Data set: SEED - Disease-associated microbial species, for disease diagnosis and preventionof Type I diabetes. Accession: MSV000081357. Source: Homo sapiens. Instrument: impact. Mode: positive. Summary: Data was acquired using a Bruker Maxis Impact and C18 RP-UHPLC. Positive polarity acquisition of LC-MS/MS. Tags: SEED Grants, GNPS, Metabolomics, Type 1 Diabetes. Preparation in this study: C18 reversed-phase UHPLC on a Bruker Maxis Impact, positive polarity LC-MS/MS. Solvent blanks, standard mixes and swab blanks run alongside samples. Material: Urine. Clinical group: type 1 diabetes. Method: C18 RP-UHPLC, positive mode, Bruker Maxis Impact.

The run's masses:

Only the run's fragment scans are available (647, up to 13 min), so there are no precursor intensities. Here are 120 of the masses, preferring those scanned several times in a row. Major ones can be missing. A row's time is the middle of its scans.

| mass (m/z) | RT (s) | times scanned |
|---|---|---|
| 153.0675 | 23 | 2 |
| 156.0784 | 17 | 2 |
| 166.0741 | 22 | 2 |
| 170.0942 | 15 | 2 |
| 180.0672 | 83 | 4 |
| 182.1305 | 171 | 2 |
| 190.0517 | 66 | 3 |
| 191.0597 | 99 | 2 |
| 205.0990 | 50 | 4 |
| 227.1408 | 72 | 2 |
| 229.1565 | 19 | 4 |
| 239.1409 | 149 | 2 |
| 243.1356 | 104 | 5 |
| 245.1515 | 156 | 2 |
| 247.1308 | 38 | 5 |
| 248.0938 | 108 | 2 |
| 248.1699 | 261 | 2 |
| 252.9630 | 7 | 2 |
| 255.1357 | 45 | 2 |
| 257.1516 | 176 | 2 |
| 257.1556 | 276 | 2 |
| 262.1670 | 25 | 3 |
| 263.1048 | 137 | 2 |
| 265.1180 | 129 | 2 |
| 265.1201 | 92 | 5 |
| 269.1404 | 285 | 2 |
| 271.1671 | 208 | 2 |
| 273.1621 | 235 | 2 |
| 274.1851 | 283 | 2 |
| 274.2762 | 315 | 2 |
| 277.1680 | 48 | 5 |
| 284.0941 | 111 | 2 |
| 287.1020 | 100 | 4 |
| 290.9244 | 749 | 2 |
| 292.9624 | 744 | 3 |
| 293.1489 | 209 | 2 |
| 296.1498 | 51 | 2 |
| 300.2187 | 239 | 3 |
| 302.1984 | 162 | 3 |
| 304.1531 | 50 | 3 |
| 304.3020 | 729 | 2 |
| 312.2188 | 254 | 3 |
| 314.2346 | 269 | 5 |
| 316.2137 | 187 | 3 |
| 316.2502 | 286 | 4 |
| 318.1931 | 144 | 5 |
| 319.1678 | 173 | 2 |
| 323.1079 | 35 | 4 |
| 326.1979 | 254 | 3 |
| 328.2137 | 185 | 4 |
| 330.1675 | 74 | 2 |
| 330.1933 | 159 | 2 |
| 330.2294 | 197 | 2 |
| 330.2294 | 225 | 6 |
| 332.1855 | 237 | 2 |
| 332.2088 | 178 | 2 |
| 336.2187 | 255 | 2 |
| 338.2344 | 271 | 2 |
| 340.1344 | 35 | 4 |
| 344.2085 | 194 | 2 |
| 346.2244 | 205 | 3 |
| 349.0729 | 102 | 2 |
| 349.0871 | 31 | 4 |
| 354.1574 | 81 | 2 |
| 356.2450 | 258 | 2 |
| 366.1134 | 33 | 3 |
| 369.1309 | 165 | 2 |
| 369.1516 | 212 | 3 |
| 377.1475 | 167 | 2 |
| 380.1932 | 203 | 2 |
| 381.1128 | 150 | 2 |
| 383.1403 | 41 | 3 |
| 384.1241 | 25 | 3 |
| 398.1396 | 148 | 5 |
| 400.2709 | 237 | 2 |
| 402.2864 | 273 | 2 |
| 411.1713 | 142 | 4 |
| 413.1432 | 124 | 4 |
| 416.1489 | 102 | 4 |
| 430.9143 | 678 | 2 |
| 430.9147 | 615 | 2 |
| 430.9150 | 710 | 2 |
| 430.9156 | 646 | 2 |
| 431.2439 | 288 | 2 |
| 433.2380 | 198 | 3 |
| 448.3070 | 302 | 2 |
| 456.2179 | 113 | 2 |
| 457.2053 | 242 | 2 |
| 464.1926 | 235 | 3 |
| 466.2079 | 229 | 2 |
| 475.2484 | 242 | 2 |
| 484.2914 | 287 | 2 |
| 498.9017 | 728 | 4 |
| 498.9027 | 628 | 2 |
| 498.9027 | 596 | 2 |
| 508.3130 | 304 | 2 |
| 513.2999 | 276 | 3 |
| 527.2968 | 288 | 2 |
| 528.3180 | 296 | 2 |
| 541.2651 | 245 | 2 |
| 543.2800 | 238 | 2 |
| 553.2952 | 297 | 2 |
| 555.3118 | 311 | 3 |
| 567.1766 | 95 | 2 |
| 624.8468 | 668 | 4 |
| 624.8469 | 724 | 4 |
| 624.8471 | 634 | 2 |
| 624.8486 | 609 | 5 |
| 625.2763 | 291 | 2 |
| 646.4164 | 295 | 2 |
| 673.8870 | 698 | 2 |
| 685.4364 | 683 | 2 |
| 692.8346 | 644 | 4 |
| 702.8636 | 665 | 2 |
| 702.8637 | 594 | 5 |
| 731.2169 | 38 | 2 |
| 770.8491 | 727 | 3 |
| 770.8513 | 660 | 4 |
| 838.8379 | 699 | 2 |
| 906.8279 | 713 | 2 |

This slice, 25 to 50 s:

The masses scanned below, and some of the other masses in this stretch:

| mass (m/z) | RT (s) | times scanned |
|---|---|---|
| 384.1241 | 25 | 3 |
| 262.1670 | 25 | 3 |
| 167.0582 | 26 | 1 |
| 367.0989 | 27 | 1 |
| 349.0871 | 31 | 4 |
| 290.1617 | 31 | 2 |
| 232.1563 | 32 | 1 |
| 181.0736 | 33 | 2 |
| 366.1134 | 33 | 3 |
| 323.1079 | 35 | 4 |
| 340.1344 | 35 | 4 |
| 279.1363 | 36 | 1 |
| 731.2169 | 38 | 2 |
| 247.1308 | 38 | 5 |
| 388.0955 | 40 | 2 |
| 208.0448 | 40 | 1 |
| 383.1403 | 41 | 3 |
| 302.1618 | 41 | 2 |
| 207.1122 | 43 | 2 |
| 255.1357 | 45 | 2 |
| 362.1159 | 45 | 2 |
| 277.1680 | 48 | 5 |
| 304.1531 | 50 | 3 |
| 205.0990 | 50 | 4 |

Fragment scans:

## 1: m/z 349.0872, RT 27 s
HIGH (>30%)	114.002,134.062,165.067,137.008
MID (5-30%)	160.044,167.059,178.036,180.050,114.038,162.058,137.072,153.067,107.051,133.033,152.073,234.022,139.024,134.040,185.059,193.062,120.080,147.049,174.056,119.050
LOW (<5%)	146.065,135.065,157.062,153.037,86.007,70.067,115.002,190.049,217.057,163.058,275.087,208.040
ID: Likely formula C16H16N2O5S ([M+H]+, ion C16H17N2O5S+). Confidence 0.89. Likely class: Peptidomimetics.
Peak formulas, by exact mass:
m/z 70.067 C4H8N+
m/z 86.007 C3H4NS+
m/z 107.051 C7H7O+
m/z 114.002 C4H4NOS+
m/z 114.038 C5H8NS+
m/z 119.050 C8H7O+
m/z 133.033 C5H9O2S+
m/z 134.062 C8H8NO+
m/z 137.008 C7H5OS+
m/z 137.072 C7H9N2O+
m/z 146.065 C6H12NOS+
m/z 147.049 C6H11O2S+
m/z 152.073 C8H10NO2+
m/z 153.067 C7H9N2O2+
m/z 157.062 C6H9N2O3+
m/z 160.044 C6H10NO2S+
m/z 163.058 C10H11S+
m/z 165.067 C8H9N2O2+
m/z 167.059 C8H9NO3+•
m/z 174.056 C10H8NO2+
m/z 180.050 C9H10NOS+
m/z 193.062 C9H9N2O3+
m/z 275.087 C14H15N2O2S+

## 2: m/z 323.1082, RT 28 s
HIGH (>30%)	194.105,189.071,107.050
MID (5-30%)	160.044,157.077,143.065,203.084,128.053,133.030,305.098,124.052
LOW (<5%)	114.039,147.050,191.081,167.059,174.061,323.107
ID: Ion formula probably C15H19N2O4S+. Another ion of the same compound would help confirm this. Confidence 0.79.
Peak formulas, by exact mass:
m/z 107.050 C7H7O+
m/z 114.039 C5H8NS+
m/z 128.053 C6H10NS+
m/z 133.030 C8H5O2+
m/z 143.065 C6H11N2S+
m/z 157.077 C10H9N2+
m/z 160.044 C6H10NO2S+
m/z 174.061 C7H12NO2S+
m/z 189.071 C7H13N2O2S+
m/z 194.105 C10H14N2O2+•
m/z 203.084 C11H11N2O2+
m/z 305.098 C15H17N2O3S+
m/z 323.107 precursor

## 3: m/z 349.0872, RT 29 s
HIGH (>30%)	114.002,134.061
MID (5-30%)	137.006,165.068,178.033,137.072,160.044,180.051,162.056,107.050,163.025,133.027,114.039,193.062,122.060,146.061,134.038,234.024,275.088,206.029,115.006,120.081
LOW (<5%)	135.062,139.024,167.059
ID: Likely formula C16H16N2O5S ([M+H]+, ion C16H17N2O5S+). Confidence 0.89. Likely class: Peptidomimetics.
Peak formulas, by exact mass:
m/z 107.050 C7H7O+
m/z 114.002 C4H4NOS+
m/z 114.039 C5H8NS+
m/z 120.081 C8H10N+
m/z 122.060 C7H8NO+
m/z 134.061 C8H8NO+
m/z 137.006 C7H5OS+
m/z 137.072 C7H9N2O+
m/z 146.061 C9H8NO+
m/z 160.044 C6H10NO2S+
m/z 162.056 C9H8NO2+
m/z 165.068 C8H9N2O2+
m/z 178.033 C9H8NOS+
m/z 180.051 C9H10NOS+
m/z 193.062 C9H9N2O3+
m/z 206.029 C10H8NO2S+
m/z 234.024 C11H8NO3S+
m/z 275.088 C14H15N2O2S+

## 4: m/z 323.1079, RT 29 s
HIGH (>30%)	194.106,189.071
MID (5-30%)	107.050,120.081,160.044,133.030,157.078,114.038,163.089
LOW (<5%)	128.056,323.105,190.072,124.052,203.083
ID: Ion formula probably C15H19N2O4S+. A better scan would help confirm this. Confidence 0.86.
Peak formulas, by exact mass:
m/z 107.050 C7H7O+
m/z 114.038 C5H8NS+
m/z 120.081 C8H10N+
m/z 133.030 C8H5O2+
m/z 157.078 C10H9N2+
m/z 160.044 C6H10NO2S+
m/z 163.089 C9H11N2O+
m/z 189.071 C7H13N2O2S+
m/z 194.106 C10H14N2O2+•
m/z 203.083 C11H11N2O2+
m/z 323.105 precursor

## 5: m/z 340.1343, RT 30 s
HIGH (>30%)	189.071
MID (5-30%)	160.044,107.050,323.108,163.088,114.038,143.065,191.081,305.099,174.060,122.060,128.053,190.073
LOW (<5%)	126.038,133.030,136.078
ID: [M+H]+ of C15H21N3O4S; best candidate, uncertain: CC1(C)SC(CNC(=O)C(N)c2ccc(O)cc2)NC1C(=O)O. Confidence 0.63. Likely class: Carboxylic acids and derivatives.
Peak formulas, by exact mass:
m/z 107.050 C7H7O+
m/z 114.038 C5H8NS+
m/z 122.060 C7H8NO+
m/z 126.038 C6H8NS+
m/z 128.053 C6H10NS+
m/z 133.030 C8H5O2+
m/z 136.078 C8H10NO+
m/z 143.065 C6H11N2S+
m/z 160.044 C6H10NO2S+
m/z 163.088 C9H11N2O+
m/z 174.060 C7H12NO2S+
m/z 189.071 C7H13N2O2S+
m/z 305.099 C15H17N2O3S+
m/z 323.108 C15H19N2O4S+
Structure candidates for C15H21N3O4S [M+H]+, most likely first:
CC1(C)SC(CNC(=O)C(N)c2ccc(O)cc2)NC1C(=O)O 63%
other 37%

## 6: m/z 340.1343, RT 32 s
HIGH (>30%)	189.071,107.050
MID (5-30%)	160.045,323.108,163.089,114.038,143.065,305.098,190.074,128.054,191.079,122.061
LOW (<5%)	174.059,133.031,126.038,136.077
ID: [M+H]+ of C15H21N3O4S; best candidate, uncertain: CC1(C)SC(CNC(=O)C(N)c2ccc(O)cc2)NC1C(=O)O. Confidence 0.63. Likely class: Carboxylic acids and derivatives.
Peak formulas, by exact mass:
m/z 107.050 C7H7O+
m/z 114.038 C5H8NS+
m/z 122.061 C7H8NO+
m/z 126.038 C6H8NS+
m/z 128.054 C6H10NS+
m/z 136.077 C8H10NO+
m/z 143.065 C6H11N2S+
m/z 160.045 C6H10NO2S+
m/z 163.089 C9H11N2O+
m/z 174.059 C7H12NO2S+
m/z 189.071 C7H13N2O2S+
m/z 305.098 C15H17N2O3S+
m/z 323.108 C15H19N2O4S+
Structure candidates for C15H21N3O4S [M+H]+, most likely first:
CC1(C)SC(CNC(=O)C(N)c2ccc(O)cc2)NC1C(=O)O 63%
other 37%

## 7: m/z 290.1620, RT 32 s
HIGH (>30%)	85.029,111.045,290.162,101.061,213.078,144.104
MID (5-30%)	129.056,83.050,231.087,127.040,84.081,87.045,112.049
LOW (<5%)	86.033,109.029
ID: acylcarnitine; CAR 6:1;O2; C13H23NO6; [M+H]+.
Peak formulas, by exact mass:
m/z 83.050 C5H7O+
m/z 84.081 C5H10N+
m/z 85.029 C4H5O2+
m/z 87.045 C4H7O2+
m/z 101.061 C5H9O2+
m/z 109.029 C6H5O2+
m/z 111.045 C6H7O2+
m/z 127.040 C6H7O3+
m/z 129.056 C6H9O3+
m/z 144.104 C7H14NO2+
m/z 213.078 C10H13O5+
m/z 231.087 C10H15O6+
m/z 290.162 precursor

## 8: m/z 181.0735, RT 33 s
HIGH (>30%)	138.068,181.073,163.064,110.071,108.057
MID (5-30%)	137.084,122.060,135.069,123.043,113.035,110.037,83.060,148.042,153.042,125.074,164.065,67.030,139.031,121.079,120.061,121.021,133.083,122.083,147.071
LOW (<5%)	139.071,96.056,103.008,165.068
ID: [M+H]+ of C7H8N4O2, probably Theobromine, Cn1cnc2c1c(=O)[nH]c(=O)n2C. Confidence 0.87. Likely class: Imidazopyrimidines.
Peak formulas, by exact mass:
m/z 67.030 C3H3N2+
m/z 96.056 C4H6N3+
m/z 108.057 C5H6N3+
m/z 110.071 C5H8N3+
m/z 113.035 C4H5N2O2+
m/z 123.043 C5H5N3O+•
m/z 137.084 C6H9N4+
m/z 138.068 C6H8N3O+
m/z 153.042 C5H5N4O2+
m/z 181.073 precursor
Structure candidates for C7H8N4O2 [M+H]+, most likely first:
Theobromine, Cn1cnc2c1c(=O)[nH]c(=O)n2C 87%
other 13%

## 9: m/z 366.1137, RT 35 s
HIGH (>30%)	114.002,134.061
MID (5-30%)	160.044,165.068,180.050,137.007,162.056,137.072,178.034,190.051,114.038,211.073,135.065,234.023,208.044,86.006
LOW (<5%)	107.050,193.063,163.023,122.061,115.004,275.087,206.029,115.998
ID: Amoxicillin, C16H19N3O5S, [M+H]+, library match (level 2). SMILES CC1(C)SC2C(NC(=O)C(N)c3ccc(O)cc3)C(=O)N2C1C(=O)O. (Organoheterocyclic compounds > Lactams).
Peak formulas, by exact mass:
m/z 86.006 C3H4NS+
m/z 107.050 C7H7O+
m/z 114.002 C4H4NOS+
m/z 114.038 C5H8NS+
m/z 134.061 C8H8NO+
m/z 137.007 C7H5OS+
m/z 137.072 C7H9N2O+
m/z 160.044 C6H10NO2S+
m/z 162.056 C9H8NO2+
m/z 163.023 C9H7OS+
m/z 165.068 C8H9N2O2+ from *NC(=O)C(N)c1ccc(O)cc1
m/z 178.034 C9H8NOS+
m/z 180.050 C9H10NOS+
m/z 190.051 C10H8NO3+
m/z 208.044 C10H10NO2S+
m/z 211.073 C9H11N2O4+
m/z 234.023 C11H8NO3S+
m/z 275.087 C14H15N2O2S+

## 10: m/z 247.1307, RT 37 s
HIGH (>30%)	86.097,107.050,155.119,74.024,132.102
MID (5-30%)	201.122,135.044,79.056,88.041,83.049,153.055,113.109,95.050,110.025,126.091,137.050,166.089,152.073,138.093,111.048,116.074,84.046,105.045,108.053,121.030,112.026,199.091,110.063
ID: Likely formula C10H18N2O5 ([M+H]+, ion C10H19N2O5+). Confidence 0.79.
Peak formulas, by exact mass:
m/z 74.024 C2H4NO2+
m/z 79.056 C6H7+
m/z 83.049 C5H7O+
m/z 84.046 C4H6NO+
m/z 86.097 C5H12N+
m/z 88.041 C3H6NO2+
m/z 95.050 C6H7O+
m/z 105.045 C6H5N2+
m/z 107.050 C7H7O+
m/z 110.025 C5H4NO2+
m/z 112.026 CH6NO5+
m/z 113.109 C6H13N2+
m/z 121.030 C7H5O2+
m/z 126.091 C7H12NO+
m/z 132.102 C6H14NO2+
m/z 135.044 C8H7O2+
m/z 138.093 C8H12NO+
m/z 153.055 C8H9O3+
m/z 155.119 C8H15N2O+
m/z 166.089 C9H12NO2+

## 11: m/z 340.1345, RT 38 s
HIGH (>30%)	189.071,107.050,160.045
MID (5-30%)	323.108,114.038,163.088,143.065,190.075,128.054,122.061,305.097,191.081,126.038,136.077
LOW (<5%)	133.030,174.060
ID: [M+H]+ of C15H21N3O4S; best candidate, uncertain: CC1(C)SC(CNC(=O)C(N)c2ccc(O)cc2)NC1C(=O)O. Confidence 0.63. Likely class: Carboxylic acids and derivatives.
Peak formulas, by exact mass:
m/z 107.050 C7H7O+
m/z 114.038 C5H8NS+
m/z 122.061 C7H8NO+
m/z 126.038 C6H8NS+
m/z 128.054 C6H10NS+
m/z 133.030 C8H5O2+
m/z 136.077 C8H10NO+
m/z 143.065 C6H11N2S+
m/z 160.045 C6H10NO2S+
m/z 163.088 C9H11N2O+
m/z 174.060 C7H12NO2S+
m/z 189.071 C7H13N2O2S+
m/z 305.097 C15H17N2O3S+
m/z 323.108 C15H19N2O4S+
Structure candidates for C15H21N3O4S [M+H]+, most likely first:
CC1(C)SC(CNC(=O)C(N)c2ccc(O)cc2)NC1C(=O)O 63%
other 37%

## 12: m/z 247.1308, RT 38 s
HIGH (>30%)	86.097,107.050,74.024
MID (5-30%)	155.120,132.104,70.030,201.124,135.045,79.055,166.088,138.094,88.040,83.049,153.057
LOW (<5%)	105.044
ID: Likely formula C10H18N2O5 ([M+H]+, ion C10H19N2O5+). Confidence 0.95.
Peak formulas, by exact mass:
m/z 70.030 C3H4NO+
m/z 74.024 C2H4NO2+
m/z 79.055 C6H7+
m/z 86.097 C5H12N+
m/z 88.040 C3H6NO2+
m/z 107.050 C7H7O+
m/z 132.104 C6H14NO2+
m/z 135.045 C8H7O2+
m/z 166.088 C9H12NO2+
m/z 201.124 C9H17N2O3+
Structure candidates for C10H18N2O5 [M+H]+, most likely first:
beta-Aspartylleucine, CC(C)CC(NC(=O)CC(N)C(=O)O)C(=O)O 45%
other 55%

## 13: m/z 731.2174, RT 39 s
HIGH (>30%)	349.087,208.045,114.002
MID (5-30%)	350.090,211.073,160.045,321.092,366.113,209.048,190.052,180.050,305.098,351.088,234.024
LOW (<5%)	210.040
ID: Elutes with scan 9, and together they fit one molecule, C16H19N3O5S, as [M+H]+ there and [2M+H]+ here. That would make the ion C32H39N6O10S2+.
Peak formulas, by exact mass:
m/z 114.002 C4H4NOS+
m/z 160.045 C6H10NO2S+
m/z 180.050 C9H10NOS+
m/z 190.052 C10H8NO3+
m/z 208.045 C10H10NO2S+
m/z 211.073 C9H11N2O4+

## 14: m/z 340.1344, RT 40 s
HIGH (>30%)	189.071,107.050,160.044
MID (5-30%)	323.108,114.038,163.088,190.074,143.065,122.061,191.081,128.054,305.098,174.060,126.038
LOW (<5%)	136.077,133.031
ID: [M+H]+ of C15H21N3O4S; best candidate, uncertain: CC1(C)SC(CNC(=O)C(N)c2ccc(O)cc2)NC1C(=O)O. Confidence 0.63. Likely class: Carboxylic acids and derivatives.
Peak formulas, by exact mass:
m/z 107.050 C7H7O+
m/z 114.038 C5H8NS+
m/z 122.061 C7H8NO+
m/z 126.038 C6H8NS+
m/z 128.054 C6H10NS+
m/z 133.031 C8H5O2+
m/z 136.077 C8H10NO+
m/z 143.065 C6H11N2S+
m/z 160.044 C6H10NO2S+
m/z 163.088 C9H11N2O+
m/z 174.060 C7H12NO2S+
m/z 189.071 C7H13N2O2S+
m/z 305.098 C15H17N2O3S+
m/z 323.108 C15H19N2O4S+
Structure candidates for C15H21N3O4S [M+H]+, most likely first:
CC1(C)SC(CNC(=O)C(N)c2ccc(O)cc2)NC1C(=O)O 63%
other 37%

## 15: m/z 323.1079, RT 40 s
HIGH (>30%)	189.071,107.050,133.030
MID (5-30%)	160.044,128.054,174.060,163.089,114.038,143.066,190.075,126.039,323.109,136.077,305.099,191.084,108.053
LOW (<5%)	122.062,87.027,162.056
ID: Appears at about the same time as scan 5, and the two masses fit one molecule, C15H21N3O4S, as [M+H]+ there and [M+H-NH3]+ here. The ion is then C15H19N2O4S+.
Peak formulas, by exact mass:
m/z 87.027 C4H7S+
m/z 107.050 C7H7O+
m/z 114.038 C5H8NS+
m/z 122.062 C7H8NO+
m/z 126.039 C6H8NS+
m/z 128.054 C6H10NS+
m/z 133.030 C8H5O2+
m/z 136.077 C8H10NO+
m/z 143.066 C6H11N2S+
m/z 160.044 C6H10NO2S+
m/z 162.056 C9H8NO2+
m/z 163.089 C9H11N2O+
m/z 174.060 C7H12NO2S+
m/z 189.071 C7H13N2O2S+
m/z 191.084 C10H11N2O2+
m/z 305.099 C15H17N2O3S+
m/z 323.109 precursor

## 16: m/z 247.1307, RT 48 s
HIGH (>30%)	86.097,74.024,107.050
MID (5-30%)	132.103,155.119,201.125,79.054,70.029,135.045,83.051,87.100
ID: Likely formula C10H18N2O5 ([M+H]+, ion C10H19N2O5+). Confidence 0.96.
Peak formulas, by exact mass:
m/z 70.029 C3H4NO+
m/z 74.024 C2H4NO2+
m/z 79.054 C6H7+
m/z 83.051 C5H7O+
m/z 86.097 C5H12N+
m/z 107.050 C7H7O+
m/z 132.103 C6H14NO2+
m/z 135.045 C8H7O2+
m/z 155.119 C8H15N2O+
m/z 201.125 C9H17N2O3+
Structure candidates for C10H18N2O5 [M+H]+, most likely first:
beta-Aspartylleucine, CC(C)CC(NC(=O)CC(N)C(=O)O)C(=O)O 45%
other 55%

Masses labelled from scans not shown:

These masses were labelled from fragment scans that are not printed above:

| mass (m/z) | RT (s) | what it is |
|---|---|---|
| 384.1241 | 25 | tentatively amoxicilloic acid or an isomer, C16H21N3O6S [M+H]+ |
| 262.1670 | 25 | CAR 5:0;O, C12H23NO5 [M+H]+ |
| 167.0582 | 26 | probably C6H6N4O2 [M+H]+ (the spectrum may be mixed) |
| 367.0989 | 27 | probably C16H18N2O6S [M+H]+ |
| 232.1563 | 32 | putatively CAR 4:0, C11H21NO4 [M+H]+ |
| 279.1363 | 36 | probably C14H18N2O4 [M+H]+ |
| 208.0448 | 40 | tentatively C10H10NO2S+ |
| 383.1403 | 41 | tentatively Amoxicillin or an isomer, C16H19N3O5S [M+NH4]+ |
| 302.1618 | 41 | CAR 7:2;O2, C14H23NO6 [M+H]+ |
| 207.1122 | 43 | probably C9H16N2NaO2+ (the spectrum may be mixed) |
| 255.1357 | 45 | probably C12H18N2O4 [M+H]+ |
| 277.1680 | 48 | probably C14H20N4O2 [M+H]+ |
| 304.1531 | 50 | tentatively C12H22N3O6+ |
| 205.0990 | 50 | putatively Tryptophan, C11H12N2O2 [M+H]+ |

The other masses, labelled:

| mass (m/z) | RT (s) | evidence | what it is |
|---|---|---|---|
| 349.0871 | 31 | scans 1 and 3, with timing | probably [M+H-H2O]+ of the molecule that gives 367.0989 (C16H18N2O6S) |
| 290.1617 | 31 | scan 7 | CAR 6:1;O2, C13H23NO6 [M+H]+ |
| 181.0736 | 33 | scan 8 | likely Theobromine, C7H8N4O2 [M+H]+ |
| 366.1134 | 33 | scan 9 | putatively Amoxicillin, C16H19N3O5S [M+H]+ |
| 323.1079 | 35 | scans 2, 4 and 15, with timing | probably [M+H-NH3]+ of the molecule that gives 340.1344 (tentatively CC1(C)SC(CNC(=O)C(N)c2ccc(O)cc2)NC1C(=O)O) |
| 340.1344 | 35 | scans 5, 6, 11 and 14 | tentatively CC1(C)SC(CNC(=O)C(N)c2ccc(O)cc2)NC1C(=O)O, C15H21N3O4S [M+H]+ |
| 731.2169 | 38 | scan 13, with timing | probably [2M+H]+ of the molecule that gives 366.1134 (putatively Amoxicillin) |
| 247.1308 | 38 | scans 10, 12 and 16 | probably C10H18N2O5 [M+H]+ |
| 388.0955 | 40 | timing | probably [M+Na]+ of the molecule that gives 383.1403 (tentatively Amoxicillin or an isomer) |
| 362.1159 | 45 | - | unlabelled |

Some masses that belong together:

- At 27 s, 2 masses probably come from one molecule, C16H18N2O6S: 367.0989 [M+H]+ and 349.0871 [M+H-H2O]+.
- At 33 s, 2 masses probably come from one molecule, putatively Amoxicillin (C16H19N3O5S): 366.1134 [M+H]+ and 731.2169 [2M+H]+.
- At 35 s, 2 masses probably come from one molecule, tentatively CC1(C)SC(CNC(=O)C(N)c2ccc(O)cc2)NC1C(=O)O (C15H21N3O4S): 340.1344 [M+H]+ and 323.1079 [M+H-NH3]+.
- At 41 s, 2 masses probably come from one molecule, tentatively Amoxicillin or an isomer (C16H19N3O5S): 383.1403 [M+NH4]+ and 388.0955 [M+Na]+.